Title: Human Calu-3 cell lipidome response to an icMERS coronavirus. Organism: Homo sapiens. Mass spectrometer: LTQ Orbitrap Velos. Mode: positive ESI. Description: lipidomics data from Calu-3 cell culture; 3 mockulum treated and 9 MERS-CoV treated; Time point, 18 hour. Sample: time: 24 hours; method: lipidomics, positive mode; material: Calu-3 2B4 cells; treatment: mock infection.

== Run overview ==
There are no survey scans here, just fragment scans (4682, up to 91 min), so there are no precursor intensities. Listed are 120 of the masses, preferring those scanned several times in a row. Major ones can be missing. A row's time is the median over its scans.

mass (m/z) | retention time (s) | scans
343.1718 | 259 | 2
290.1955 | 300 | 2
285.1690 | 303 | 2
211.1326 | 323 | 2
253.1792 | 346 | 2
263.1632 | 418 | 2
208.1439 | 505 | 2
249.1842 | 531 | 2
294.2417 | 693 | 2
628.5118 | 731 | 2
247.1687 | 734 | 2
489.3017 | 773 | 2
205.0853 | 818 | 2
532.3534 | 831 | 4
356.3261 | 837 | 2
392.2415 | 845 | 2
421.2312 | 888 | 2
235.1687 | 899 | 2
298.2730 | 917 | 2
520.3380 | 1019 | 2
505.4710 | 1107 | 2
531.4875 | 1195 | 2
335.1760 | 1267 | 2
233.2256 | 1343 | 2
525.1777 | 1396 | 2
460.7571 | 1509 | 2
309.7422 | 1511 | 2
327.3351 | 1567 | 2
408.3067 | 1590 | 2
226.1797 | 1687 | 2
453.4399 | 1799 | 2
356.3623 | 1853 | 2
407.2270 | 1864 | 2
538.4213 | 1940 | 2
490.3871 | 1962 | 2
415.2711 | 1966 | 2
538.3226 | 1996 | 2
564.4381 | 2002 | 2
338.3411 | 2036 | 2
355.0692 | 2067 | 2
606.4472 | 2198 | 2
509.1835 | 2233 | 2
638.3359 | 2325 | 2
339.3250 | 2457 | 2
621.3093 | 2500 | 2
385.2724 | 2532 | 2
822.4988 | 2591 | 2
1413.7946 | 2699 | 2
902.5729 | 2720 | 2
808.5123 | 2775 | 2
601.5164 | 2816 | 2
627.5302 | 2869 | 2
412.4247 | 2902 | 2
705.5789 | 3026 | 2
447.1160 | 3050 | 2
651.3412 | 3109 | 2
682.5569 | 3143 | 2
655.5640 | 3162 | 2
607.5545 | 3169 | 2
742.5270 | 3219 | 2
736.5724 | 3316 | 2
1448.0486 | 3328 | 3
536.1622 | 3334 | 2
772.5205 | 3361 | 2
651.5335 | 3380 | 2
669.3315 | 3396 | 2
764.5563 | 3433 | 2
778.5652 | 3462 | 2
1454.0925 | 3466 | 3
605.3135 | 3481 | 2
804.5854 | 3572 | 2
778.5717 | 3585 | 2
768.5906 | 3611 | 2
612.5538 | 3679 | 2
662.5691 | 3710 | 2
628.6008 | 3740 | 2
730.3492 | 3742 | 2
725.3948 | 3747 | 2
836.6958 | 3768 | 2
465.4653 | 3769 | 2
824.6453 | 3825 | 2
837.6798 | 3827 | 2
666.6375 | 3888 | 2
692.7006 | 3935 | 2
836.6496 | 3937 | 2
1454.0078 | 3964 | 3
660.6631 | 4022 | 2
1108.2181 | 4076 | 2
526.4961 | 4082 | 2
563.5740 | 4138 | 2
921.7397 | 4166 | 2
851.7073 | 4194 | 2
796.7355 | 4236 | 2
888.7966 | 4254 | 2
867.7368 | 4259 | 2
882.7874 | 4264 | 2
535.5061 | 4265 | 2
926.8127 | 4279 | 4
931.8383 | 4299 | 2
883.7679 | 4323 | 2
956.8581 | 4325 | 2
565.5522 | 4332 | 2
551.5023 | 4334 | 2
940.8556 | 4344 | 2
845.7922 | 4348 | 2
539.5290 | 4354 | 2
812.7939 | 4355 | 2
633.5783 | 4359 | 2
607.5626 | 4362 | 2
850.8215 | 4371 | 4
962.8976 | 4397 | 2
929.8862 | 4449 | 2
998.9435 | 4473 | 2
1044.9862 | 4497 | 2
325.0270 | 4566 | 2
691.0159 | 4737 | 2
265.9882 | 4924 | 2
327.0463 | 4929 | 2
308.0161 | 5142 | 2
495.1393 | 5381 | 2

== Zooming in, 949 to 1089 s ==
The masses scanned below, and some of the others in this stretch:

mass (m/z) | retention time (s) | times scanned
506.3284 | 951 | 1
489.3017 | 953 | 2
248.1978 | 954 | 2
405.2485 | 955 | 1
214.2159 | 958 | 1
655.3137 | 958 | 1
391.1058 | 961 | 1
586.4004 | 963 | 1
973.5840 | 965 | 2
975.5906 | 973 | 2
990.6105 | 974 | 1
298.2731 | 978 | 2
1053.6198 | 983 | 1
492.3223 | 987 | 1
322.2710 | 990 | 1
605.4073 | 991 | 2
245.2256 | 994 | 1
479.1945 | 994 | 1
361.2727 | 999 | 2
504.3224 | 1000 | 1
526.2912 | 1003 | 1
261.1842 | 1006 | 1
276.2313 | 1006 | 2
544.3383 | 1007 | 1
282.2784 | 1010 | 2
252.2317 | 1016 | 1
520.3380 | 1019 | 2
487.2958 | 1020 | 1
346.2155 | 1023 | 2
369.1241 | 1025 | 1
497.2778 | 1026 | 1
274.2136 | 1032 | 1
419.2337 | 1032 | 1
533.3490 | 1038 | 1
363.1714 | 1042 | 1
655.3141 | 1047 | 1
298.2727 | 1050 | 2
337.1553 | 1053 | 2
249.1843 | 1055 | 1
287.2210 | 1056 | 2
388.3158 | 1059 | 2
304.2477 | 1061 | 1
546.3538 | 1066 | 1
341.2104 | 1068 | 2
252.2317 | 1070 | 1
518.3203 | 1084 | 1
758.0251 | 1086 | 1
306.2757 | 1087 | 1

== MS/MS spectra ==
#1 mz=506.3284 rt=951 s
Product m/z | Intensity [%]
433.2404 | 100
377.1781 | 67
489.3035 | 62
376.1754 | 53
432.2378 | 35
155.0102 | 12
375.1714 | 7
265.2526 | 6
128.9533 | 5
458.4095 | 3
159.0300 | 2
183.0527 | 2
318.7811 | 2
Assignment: Mass differences fit NH3 to 489.3035. Tentative formulas, best first: C23H49NNaO9+, score 0.45. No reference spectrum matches.

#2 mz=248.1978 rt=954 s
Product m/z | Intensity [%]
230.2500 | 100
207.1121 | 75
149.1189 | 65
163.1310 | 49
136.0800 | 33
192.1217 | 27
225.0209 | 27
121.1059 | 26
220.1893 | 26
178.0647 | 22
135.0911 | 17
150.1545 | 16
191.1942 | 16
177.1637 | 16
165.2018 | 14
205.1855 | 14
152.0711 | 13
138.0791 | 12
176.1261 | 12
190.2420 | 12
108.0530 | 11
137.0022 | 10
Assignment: Ion formula probably C14H27NNaO+. This ion alone may not settle the call. Some main peaks are unassigned, so the spectrum may be mixed.

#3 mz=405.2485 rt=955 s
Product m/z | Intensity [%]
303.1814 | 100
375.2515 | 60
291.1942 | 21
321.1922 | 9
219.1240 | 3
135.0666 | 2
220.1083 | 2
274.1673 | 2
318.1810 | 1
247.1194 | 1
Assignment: Tentative formulas, best first: C21H33N4O4+, score 0.37. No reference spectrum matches.

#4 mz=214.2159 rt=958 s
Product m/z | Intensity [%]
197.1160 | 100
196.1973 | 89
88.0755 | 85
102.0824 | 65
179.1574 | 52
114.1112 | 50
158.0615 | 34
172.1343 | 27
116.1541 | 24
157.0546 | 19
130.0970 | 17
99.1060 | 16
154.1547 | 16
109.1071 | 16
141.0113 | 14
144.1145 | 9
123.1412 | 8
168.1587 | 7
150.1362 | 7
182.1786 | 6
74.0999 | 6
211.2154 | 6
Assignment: Ion formula probably C13H28NO+. Some main peaks are unassigned, so the spectrum may be mixed.

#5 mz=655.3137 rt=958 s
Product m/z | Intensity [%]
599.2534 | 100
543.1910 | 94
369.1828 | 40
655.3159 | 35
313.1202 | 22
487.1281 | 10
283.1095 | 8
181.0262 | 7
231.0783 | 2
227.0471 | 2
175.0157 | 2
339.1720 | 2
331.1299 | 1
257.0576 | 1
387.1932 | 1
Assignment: Mass differences fit C4H8 to 599.2534. Tentative formulas, best first: C33H53O9P2+, score 0.29; C40H44N2NaO5+, score 0.22. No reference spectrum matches.

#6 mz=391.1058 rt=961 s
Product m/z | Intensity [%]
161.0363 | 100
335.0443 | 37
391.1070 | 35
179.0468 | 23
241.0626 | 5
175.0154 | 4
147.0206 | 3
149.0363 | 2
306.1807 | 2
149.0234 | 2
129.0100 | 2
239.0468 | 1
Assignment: Reads as metal adduct ion.

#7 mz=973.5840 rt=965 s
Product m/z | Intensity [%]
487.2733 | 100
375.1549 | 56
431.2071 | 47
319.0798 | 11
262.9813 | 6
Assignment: Ion formula probably C58H87O8P2+. A better scan would help confirm this.
Assigned peaks: m/z 487.2733 C25H45O5P2+

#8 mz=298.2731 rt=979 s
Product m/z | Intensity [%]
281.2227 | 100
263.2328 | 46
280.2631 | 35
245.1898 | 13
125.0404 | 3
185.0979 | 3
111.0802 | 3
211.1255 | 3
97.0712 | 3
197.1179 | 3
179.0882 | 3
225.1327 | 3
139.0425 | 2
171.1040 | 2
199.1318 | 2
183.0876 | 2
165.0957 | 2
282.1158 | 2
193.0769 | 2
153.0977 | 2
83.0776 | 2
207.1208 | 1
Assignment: Ion formula probably C18H36NO2+. A better scan would help confirm this. Some main peaks are unassigned, so the spectrum may be mixed.

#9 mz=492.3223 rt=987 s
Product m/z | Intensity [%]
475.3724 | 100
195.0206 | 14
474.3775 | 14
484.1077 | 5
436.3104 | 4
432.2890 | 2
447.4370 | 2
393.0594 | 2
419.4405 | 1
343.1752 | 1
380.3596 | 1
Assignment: Ion formula probably C28H47NO4P+. This ion alone may not settle the call. Some main peaks are unassigned, so the spectrum may be mixed.

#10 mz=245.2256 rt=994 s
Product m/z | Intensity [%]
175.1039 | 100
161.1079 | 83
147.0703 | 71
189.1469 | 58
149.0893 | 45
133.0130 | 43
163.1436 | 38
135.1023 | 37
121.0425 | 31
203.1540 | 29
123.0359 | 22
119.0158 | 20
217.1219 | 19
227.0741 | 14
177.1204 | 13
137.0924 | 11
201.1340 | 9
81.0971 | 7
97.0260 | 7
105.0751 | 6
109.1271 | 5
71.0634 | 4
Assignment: The ion is C18H29+. A better scan would help confirm this. Some main peaks are unassigned, so the spectrum may be mixed.

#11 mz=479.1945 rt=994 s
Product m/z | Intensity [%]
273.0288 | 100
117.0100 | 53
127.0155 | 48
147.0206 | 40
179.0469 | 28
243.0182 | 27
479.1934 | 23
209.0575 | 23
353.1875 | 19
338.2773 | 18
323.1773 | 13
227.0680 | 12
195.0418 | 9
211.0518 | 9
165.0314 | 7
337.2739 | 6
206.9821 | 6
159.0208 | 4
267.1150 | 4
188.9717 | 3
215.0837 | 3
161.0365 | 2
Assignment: C21H37O8P2+; most likely C21H36O8P2 as [M+H]+. No structure assigned.
Candidates for C21H36O8P2 [M+H]+, with the chance of each: COP(=O)(OC)OCC1(CO)COP(Oc2ccc(C(C)(C)C)cc2C(C)(C)C)OC1 (in silico) (0.13); not listed (0.87)
Assigned peaks: m/z 127.0155 C2H8O4P+; m/z 147.0206 C5H8O3P+; m/z 165.0314 C5H10O4P+; m/z 179.0469 C6H12O4P+; m/z 195.0418 C6H12O5P+; m/z 206.9821 C2H9O7P2+; m/z 209.0575 C7H14O5P+; m/z 211.0518 C10H12O3P+; m/z 243.0182 C6H13O6P2+; m/z 273.0288 C7H15O7P2+; m/z 323.1773 C18H28O3P+; m/z 353.1875 C19H30O4P+; m/z 479.1934 precursor

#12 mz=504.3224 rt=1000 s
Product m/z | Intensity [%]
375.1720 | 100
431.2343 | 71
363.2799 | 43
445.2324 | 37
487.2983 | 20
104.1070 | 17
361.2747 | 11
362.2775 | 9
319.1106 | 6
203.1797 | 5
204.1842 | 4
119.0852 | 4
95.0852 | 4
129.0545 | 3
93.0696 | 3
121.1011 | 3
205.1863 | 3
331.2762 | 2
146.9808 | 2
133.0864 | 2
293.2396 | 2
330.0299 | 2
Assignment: Ion formula probably C29H47NO4P+.
Candidates for C29H43O4P [M+NH4]+, with the chance of each: CC(C)(C)c1cc2c(c(C(C)(C)C)c1)OP(=O)(O)Oc1c(cc(C(C)(C)C)cc1C(C)(C)C)C2 (0.47); COP1(=O)Oc2c(cc(C(C)(C)C)cc2C(C)(C)C)-c2cc(C(C)(C)C)cc(C(C)(C)C)c2O1 (0.04); not listed (0.49)
Assigned peaks: m/z 203.1797 C15H23+; m/z 319.1106 C17H20O4P+; m/z 375.1720 C21H28O4P+; m/z 431.2343 C25H36O4P+ loss of C4H11N; m/z 487.2983 C29H44O4P+ loss of NH3

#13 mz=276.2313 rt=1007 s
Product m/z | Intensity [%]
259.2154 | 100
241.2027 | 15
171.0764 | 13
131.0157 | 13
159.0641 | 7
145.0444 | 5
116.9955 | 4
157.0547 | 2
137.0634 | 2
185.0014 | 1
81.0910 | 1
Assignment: The ion is C18H30NO+. A better scan would help confirm this. Some main peaks are unassigned, so the spectrum may be mixed.

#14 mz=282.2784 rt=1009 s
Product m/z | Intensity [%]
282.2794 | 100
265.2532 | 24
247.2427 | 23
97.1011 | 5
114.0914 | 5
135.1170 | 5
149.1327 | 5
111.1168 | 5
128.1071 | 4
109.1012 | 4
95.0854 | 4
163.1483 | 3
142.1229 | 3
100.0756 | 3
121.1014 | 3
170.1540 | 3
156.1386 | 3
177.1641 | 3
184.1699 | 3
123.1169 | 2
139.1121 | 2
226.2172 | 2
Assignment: Tentatively the lipid FA 18:1 amide (C18H35NO, [M+H]+).
Assigned peaks: m/z 95.0854 C7H11+; m/z 97.1011 C7H13+; m/z 100.0756 C5H10NO+; m/z 109.1012 C8H13+; m/z 111.1168 C8H15+; m/z 114.0914 C6H12NO+; m/z 121.1014 C9H13+; m/z 123.1169 C9H15+; m/z 128.1071 C7H14NO+; m/z 135.1170 C10H15+; m/z 139.1121 C9H15O+; m/z 142.1229 C8H16NO+; m/z 149.1327 C11H17+; m/z 156.1386 C9H18NO+; m/z 170.1540 C10H20NO+; m/z 184.1699 C11H22NO+ loss of C7H14; m/z 226.2172 C14H28NO+ loss of C4H8; m/z 247.2427 C18H31+ loss of H2O + NH3; m/z 265.2532 C18H33O+ loss of NH3; m/z 282.2794 precursor

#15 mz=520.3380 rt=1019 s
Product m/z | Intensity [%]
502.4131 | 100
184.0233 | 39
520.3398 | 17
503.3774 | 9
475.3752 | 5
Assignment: Ion formula probably C26H51NO7P+. Some main peaks are unassigned, so the spectrum may be mixed.

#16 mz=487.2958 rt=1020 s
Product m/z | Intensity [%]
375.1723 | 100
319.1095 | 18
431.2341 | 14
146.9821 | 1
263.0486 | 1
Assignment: Tentatively CC(C)(C)c1cc2c(c(C(C)(C)C)c1)OP(=O)(O)Oc1c(cc(C(C)(C)C)cc1C(C)(C)C)C2 (C29H43O4P, [M+H]+). Likely class: Organic phosphoric acids and derivatives.
Candidates for C29H43O4P [M+H]+, with the chance of each: CC(C)(C)c1cc2c(c(C(C)(C)C)c1)OP(=O)(O)Oc1c(cc(C(C)(C)C)cc1C(C)(C)C)C2 (0.53); CC(C)(C)c1ccc2c(C(C)(C)C)c1Cc1c(C(C)(C)C)ccc(c1C(C)(C)C)OP(=O)(O)O2 (0.04); COP1(=O)Oc2c(cc(C(C)(C)C)cc2C(C)(C)C)-c2cc(C(C)(C)C)cc(C(C)(C)C)c2O1 (0.04); CC(C)(C)c1cc2c(c(C(C)(C)C)c1)Cc1c(cc(C(C)(C)C)cc1C(C)(C)C)OP(=O)(O)O2 (0.04); not listed (0.35)
Assigned peaks: m/z 319.1095 C17H20O4P+; m/z 375.1723 C21H28O4P+; m/z 431.2341 C25H36O4P+ loss of C4H8

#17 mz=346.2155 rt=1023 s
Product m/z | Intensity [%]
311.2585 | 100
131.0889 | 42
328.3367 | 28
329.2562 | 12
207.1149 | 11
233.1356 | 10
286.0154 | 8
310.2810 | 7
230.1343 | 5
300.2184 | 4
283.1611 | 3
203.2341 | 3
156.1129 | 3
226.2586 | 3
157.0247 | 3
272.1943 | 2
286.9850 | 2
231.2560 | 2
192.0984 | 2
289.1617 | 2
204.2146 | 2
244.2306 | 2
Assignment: Ion formula probably C24H28NO+. A better scan would help confirm this. Some main peaks are unassigned, so the spectrum may be mixed.

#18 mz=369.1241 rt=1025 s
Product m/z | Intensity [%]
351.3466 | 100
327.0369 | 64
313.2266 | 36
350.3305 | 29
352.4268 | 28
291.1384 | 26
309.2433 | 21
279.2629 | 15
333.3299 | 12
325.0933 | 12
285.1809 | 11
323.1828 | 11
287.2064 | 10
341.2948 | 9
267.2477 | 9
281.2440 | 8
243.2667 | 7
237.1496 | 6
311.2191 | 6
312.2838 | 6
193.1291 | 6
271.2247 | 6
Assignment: The ion is C21H22O4P+. A better scan would help confirm this.

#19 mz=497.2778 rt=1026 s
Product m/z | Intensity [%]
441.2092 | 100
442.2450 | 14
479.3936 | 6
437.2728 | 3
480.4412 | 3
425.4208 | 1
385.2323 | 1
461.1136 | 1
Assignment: Ion formula probably C28H43NaO4P+. This ion alone may not settle the call. Some main peaks are unassigned, so the spectrum may be mixed.

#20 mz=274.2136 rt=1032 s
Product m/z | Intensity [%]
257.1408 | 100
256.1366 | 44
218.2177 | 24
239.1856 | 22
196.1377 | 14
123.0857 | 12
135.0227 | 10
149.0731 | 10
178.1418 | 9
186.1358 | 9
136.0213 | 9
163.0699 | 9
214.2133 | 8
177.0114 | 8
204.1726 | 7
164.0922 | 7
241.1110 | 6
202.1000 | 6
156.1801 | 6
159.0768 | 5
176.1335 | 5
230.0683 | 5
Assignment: Ion formula probably C16H29NNaO+. This ion alone may not settle the call. Some main peaks are unassigned, so the spectrum may be mixed.

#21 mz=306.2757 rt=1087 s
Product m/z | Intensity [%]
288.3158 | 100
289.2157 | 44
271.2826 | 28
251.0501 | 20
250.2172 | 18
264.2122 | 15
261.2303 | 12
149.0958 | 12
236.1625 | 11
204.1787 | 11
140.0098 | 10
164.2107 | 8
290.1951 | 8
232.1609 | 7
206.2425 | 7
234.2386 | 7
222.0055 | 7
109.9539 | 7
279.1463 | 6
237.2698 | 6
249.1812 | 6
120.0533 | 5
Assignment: Ion formula probably C18H37NNaO+. This ion alone may not settle the call. Some main peaks are unassigned, so the spectrum may be mixed.

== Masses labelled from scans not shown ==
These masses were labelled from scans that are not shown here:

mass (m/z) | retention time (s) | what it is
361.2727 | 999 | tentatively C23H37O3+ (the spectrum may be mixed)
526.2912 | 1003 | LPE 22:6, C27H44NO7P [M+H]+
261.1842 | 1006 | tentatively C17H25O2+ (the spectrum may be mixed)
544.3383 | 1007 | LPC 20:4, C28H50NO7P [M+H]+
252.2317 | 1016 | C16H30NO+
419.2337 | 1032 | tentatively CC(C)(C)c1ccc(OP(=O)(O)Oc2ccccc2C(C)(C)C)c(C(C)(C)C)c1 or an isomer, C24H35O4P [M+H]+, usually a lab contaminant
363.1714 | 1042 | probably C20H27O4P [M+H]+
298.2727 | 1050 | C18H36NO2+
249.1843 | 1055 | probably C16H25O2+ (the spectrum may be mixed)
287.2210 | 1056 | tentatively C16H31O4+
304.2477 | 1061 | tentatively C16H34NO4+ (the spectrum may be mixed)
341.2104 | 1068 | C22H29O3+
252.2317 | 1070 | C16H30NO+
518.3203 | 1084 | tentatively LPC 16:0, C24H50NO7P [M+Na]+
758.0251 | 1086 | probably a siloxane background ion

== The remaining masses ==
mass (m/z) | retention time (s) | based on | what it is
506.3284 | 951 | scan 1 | unassigned
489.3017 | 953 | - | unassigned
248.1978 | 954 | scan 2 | tentatively C14H27NNaO+ (the spectrum may be mixed)
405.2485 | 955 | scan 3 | unassigned
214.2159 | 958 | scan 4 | tentatively C13H28NO+ (the spectrum may be mixed)
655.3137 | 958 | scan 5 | unassigned
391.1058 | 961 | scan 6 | probably a metal adduct ion
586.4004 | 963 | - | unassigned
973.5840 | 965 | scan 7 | tentatively C58H87O8P2+
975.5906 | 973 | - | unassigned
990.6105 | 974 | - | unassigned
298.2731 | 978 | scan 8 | tentatively C18H36NO2+ (the spectrum may be mixed)
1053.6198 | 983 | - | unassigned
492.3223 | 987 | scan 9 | tentatively C28H47NO4P+ (the spectrum may be mixed)
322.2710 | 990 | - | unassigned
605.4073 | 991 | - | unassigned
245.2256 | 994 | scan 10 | probably C18H29+ (the spectrum may be mixed)
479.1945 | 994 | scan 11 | probably C21H36O8P2 [M+H]+
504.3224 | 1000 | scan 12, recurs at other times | tentatively C29H47NO4P+ (perhaps background, or a peak's tail)
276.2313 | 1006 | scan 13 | probably C18H30NO+ (the spectrum may be mixed)
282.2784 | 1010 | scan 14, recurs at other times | tentatively FA 18:1 amide, C18H35NO [M+H]+, usually a lab contaminant (perhaps background, or a peak's tail)
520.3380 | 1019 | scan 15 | tentatively C26H51NO7P+ (the spectrum may be mixed)
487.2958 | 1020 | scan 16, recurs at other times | tentatively CC(C)(C)c1cc2c(c(C(C)(C)C)c1)OP(=O)(O)Oc1c(cc(C(C)(C)C)cc1C(C)(C)C)C2, C29H43O4P [M+H]+, usually a lab contaminant (perhaps background, or a peak's tail)
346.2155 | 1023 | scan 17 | tentatively C24H28NO+ (the spectrum may be mixed)
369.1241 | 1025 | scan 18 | probably C21H22O4P+
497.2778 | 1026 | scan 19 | tentatively C28H43NaO4P+ (the spectrum may be mixed)
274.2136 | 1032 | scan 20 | tentatively C16H29NNaO+ (the spectrum may be mixed)
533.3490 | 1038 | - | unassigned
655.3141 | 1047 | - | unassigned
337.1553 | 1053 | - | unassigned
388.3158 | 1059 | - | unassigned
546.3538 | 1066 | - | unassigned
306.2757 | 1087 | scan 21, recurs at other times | tentatively C18H37NNaO+ (the spectrum may be mixed) (perhaps background, or a peak's tail)